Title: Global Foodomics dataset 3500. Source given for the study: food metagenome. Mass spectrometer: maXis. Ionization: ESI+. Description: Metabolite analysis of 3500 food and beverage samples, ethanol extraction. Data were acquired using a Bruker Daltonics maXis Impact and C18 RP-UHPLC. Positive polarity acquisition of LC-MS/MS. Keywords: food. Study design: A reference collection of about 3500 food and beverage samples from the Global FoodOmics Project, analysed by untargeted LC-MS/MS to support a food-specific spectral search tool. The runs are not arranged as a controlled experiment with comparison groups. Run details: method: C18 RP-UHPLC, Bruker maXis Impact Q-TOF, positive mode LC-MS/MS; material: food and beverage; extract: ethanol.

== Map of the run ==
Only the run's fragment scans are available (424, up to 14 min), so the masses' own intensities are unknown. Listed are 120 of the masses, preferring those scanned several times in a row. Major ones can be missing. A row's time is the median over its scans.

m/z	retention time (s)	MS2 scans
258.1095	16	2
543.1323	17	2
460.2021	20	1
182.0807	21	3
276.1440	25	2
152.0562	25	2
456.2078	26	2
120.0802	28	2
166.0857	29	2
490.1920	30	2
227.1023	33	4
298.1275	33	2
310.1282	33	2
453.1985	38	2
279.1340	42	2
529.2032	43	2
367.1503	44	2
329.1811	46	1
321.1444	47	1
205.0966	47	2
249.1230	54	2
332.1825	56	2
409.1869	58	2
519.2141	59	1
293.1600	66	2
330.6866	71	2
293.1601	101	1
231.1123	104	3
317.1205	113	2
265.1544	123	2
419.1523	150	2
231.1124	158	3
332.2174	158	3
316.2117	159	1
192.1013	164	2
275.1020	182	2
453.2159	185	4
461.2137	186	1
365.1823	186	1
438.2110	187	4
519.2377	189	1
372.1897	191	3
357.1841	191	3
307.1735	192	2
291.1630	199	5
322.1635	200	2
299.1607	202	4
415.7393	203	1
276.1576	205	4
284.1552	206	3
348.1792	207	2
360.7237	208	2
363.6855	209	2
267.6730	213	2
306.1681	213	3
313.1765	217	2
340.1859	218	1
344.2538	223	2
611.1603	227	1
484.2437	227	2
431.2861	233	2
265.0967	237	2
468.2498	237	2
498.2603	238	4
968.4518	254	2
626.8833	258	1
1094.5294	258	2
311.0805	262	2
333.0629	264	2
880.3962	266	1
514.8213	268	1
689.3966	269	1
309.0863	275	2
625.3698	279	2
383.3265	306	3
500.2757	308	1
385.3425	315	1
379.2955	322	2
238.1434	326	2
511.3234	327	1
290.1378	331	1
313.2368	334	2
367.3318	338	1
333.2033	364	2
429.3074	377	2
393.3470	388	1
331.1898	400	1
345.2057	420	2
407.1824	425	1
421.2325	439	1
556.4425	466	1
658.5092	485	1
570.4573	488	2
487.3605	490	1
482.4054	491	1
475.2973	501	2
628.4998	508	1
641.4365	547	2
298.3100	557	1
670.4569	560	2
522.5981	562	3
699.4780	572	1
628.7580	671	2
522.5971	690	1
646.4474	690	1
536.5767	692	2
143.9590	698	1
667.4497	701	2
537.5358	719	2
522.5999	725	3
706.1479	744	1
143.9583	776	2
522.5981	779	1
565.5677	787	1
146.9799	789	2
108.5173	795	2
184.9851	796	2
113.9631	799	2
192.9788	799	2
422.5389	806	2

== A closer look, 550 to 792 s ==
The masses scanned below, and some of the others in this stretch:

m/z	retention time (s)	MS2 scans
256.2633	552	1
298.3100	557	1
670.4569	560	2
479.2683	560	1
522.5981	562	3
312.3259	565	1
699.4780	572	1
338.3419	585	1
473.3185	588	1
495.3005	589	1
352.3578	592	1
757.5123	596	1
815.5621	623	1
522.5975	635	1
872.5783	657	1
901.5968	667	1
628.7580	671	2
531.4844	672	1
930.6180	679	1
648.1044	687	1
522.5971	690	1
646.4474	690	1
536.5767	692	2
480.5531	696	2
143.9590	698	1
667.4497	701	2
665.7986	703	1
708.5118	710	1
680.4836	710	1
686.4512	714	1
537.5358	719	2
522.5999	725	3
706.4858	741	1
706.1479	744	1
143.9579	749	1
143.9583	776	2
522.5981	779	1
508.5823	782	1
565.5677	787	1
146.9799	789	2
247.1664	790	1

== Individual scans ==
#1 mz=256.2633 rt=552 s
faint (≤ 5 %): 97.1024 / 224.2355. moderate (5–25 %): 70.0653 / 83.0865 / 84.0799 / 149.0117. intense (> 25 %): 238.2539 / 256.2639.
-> Composition C16H34NO+; not identified further. A better scan would help confirm this.

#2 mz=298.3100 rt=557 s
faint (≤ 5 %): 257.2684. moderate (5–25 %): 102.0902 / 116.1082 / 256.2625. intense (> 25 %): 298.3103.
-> Tentatively N-tetradecylpentanamide, CCCCCCCCCCCCCCNC(=O)CCCC or a related isomer (C19H39NO, [M+H]+).
Assigned peaks:
102.0902 C5H12NO+
256.2625 C16H34NO+
298.3103 precursor
Possible structures for C19H39NO [M+H]+ (probability):
N-tetradecylpentanamide, CCCCCCCCCCCCCCNC(=O)CCCC: 0.23
Hexadecanoic acid propylamide, CCCCCCCCCCCCCCCC(=O)NCCC: 0.18
Palmitoylisopropylamide, CCCCCCCCCCCCCCCC(=O)NC(C)C: 0.05
other: 0.54

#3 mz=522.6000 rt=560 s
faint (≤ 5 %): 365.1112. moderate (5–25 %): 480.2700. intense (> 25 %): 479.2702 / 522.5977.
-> Best ion formula, uncertain: C36H76N+. A better scan would help confirm this.

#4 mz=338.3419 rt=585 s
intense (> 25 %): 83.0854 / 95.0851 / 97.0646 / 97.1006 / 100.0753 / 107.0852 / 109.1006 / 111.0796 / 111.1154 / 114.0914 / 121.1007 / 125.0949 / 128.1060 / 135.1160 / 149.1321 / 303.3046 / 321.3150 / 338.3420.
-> Likely formula C22H43NO ([M+H]+, ion C22H44NO+). Likely class: Fatty Acyls.
Assigned peaks:
83.0854 C6H11+
95.0851 C7H11+
97.0646 C6H9O+
97.1006 C7H13+
100.0753 C5H10NO+
107.0852 C8H11+
109.1006 C8H13+
111.0796 C7H11O+
111.1154 C8H15+
114.0914 C6H12NO+
121.1007 C9H13+
125.0949 C8H13O+
128.1060 C7H14NO+
135.1160 C10H15+
149.1321 C11H17+
303.3046 C22H39+
321.3150 C22H41O+
338.3420 precursor

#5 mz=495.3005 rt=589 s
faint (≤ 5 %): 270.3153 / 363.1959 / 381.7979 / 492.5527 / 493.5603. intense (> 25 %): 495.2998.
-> Best ion formula, uncertain: C33H39N2O2+. A better scan would help confirm this.

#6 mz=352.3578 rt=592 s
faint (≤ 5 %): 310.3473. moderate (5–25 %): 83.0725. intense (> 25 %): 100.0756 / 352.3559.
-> Best ion formula, uncertain: C23H46NO+.
Assigned peaks:
100.0756 C5H10NO+
310.3473 C21H44N+
352.3559 precursor

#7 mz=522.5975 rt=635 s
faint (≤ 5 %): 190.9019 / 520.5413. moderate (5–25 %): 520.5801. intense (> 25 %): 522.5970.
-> Composition C36H76N+; not identified further.

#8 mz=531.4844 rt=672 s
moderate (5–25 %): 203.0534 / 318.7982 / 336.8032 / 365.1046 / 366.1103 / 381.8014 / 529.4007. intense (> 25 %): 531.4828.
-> Composition C32H64N2NaO2+; not identified further. This ion alone may not settle the call.

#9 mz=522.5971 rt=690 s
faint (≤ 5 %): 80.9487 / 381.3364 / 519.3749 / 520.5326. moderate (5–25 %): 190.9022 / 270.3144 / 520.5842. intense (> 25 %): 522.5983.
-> Composition C36H76N+; not identified further. A better scan would help confirm this.

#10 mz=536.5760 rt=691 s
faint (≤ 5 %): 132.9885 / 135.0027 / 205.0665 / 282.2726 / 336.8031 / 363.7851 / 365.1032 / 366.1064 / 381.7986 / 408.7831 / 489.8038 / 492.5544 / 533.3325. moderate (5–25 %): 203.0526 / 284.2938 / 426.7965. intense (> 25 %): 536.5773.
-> Best ion formula, uncertain: C36H74NO+. A better scan would help confirm this.

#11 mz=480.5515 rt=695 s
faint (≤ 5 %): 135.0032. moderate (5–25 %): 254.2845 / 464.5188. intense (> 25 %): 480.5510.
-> Best ion formula, uncertain: C33H70N+. A better scan would help confirm this.
Assigned peaks:
254.2845 C17H36N+
464.5188 C32H66N+
480.5510 precursor
Possible structures for C33H70N [M]+ (probability):
dodecyl(triheptyl)azanium, CCCCCCCCCCCC[N+](CCCCCCC)(CCCCCCC)CCCCCCC: 0.07
octadecyl(tripentyl)azanium, CCCCCCCCCCCCCCCCCC[N+](CCCCC)(CCCCC)CCCCC: 0.03
other: 0.90

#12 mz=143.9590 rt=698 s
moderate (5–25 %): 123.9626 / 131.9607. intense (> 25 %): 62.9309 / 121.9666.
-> Likely inorganic or metal-containing ion.

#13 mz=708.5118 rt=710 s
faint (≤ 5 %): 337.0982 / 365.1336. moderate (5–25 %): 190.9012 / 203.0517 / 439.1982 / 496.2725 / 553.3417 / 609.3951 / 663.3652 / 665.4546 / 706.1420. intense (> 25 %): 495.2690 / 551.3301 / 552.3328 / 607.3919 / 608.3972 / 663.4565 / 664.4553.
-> Formula candidates: C51H66NO+, score 0.10. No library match.

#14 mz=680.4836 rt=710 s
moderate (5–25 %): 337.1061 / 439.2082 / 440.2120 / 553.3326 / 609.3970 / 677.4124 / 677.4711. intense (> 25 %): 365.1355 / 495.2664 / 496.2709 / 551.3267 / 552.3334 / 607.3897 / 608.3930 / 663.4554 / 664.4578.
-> Likely Tris(2,4-di-tert-butylphenyl)phosphate, CC(C)(C)c1ccc(OP(=O)(Oc2ccc(C(C)(C)C)cc2C(C)(C)C)Oc2ccc(C(C)(C)C)cc2C(C)(C)C)c(C(C)(C)C)c1 (C42H63O4P, [M+NH4]+).
Assigned peaks:
495.2664 C30H40O4P+
551.3267 C34H48O4P+
552.3334 C34H49O4P+•
607.3897 C38H56O4P+
664.4578 C42H65O4P+•
Possible structures for C42H63O4P [M+NH4]+ (probability):
Tris(2,4-di-tert-butylphenyl)phosphate, CC(C)(C)c1ccc(OP(=O)(Oc2ccc(C(C)(C)C)cc2C(C)(C)C)Oc2ccc(C(C)(C)C)cc2C(C)(C)C)c(C(C)(C)C)c1: 0.82
other: 0.18

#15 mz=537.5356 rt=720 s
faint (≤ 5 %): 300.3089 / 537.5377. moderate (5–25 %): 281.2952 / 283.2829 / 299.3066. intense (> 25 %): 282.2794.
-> Tentatively N-[2-(hexadecanoylamino)ethyl]hexadecanamide, CCCCCCCCCCCCCCCC(=O)NCCNC(=O)CCCCCCCCCCCCCCC or a related isomer (C34H68N2O2, [M+H]+). Likely class: Fatty Acyls. A better scan would help confirm this.
Assigned peaks:
281.2952 C18H37N2+
282.2794 C18H36NO+
537.5377 precursor

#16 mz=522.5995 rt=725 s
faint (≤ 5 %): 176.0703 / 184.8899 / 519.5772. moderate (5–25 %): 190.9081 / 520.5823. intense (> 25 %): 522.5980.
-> Likely inorganic or metal-containing ion.

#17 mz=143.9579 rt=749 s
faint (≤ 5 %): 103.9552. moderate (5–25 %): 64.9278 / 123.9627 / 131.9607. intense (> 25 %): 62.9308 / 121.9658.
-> Likely inorganic or metal-containing ion.

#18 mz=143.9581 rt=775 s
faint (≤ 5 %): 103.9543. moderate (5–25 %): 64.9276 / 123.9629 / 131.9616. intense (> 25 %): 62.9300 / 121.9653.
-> Likely inorganic or metal-containing ion.

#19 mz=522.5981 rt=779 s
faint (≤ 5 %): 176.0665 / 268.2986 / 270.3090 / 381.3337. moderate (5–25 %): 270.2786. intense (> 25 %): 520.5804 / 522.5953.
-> Best ion formula, uncertain: C36H76N+. A better scan would help confirm this.

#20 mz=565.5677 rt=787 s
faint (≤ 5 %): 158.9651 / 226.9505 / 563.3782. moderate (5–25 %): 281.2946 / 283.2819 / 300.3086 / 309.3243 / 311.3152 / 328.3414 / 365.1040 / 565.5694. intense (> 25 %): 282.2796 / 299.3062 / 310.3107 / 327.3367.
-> Tentatively N-[2-(hexadecanoylamino)ethyl]octadecanamide, CCCCCCCCCCCCCCCCCC(=O)NCCNC(=O)CCCCCCCCCCCCCCC or a related isomer (C36H72N2O2, [M+H]+).
Assigned peaks:
281.2946 C18H37N2+
282.2796 C18H36NO+
299.3062 C18H39N2O+
309.3243 C20H41N2+
310.3107 C20H40NO+
327.3367 C20H43N2O+
565.5694 precursor

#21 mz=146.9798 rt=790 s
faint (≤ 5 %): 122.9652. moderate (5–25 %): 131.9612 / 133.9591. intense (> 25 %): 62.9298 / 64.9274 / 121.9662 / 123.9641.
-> Likely inorganic or metal-containing ion.

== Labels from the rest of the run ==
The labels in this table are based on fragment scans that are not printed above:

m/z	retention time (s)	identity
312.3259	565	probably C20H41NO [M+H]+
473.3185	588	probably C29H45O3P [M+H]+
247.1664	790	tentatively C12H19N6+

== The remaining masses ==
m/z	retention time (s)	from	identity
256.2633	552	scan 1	probably C16H34NO+
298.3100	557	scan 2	tentatively N-tetradecylpentanamide or an isomer, C19H39NO [M+H]+
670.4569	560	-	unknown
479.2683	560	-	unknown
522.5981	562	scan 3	tentatively C36H76N+
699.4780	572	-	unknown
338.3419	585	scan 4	probably C22H43NO [M+H]+
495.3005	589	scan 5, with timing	tentatively C33H39N2O2+, though it may just be [M+Na]+ of the molecule that gives 473.3185 (C29H45O3P)
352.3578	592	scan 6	tentatively C23H46NO+
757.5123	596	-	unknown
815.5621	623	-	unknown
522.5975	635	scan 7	probably C36H76N+
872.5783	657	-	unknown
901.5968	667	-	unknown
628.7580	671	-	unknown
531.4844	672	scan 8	probably C32H64N2NaO2+
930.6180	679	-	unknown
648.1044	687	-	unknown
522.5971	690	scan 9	probably C36H76N+
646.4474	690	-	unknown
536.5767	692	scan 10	tentatively C36H74NO+
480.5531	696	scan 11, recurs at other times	tentatively C33H70N+ (perhaps background, or a peak's tail)
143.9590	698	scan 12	probably an inorganic or metal-containing ion
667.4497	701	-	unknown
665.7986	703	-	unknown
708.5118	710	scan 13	unknown
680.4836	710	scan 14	likely Tris(2,4-di-tert-butylphenyl)phosphate, C42H63O4P [M+NH4]+, usually a lab contaminant
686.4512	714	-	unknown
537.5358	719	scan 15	tentatively N-[2-(hexadecanoylamino)ethyl]hexadecanamide or an isomer, C34H68N2O2 [M+H]+, usually a lab contaminant
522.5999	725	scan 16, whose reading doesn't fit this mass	unknown
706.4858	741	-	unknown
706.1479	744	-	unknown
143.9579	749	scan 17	probably an inorganic or metal-containing ion
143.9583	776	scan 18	probably an inorganic or metal-containing ion
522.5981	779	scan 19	tentatively C36H76N+
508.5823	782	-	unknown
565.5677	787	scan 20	tentatively N-[2-(hexadecanoylamino)ethyl]octadecanamide or an isomer, C36H72N2O2 [M+H]+, usually a lab contaminant
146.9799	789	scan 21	probably an inorganic or metal-containing ion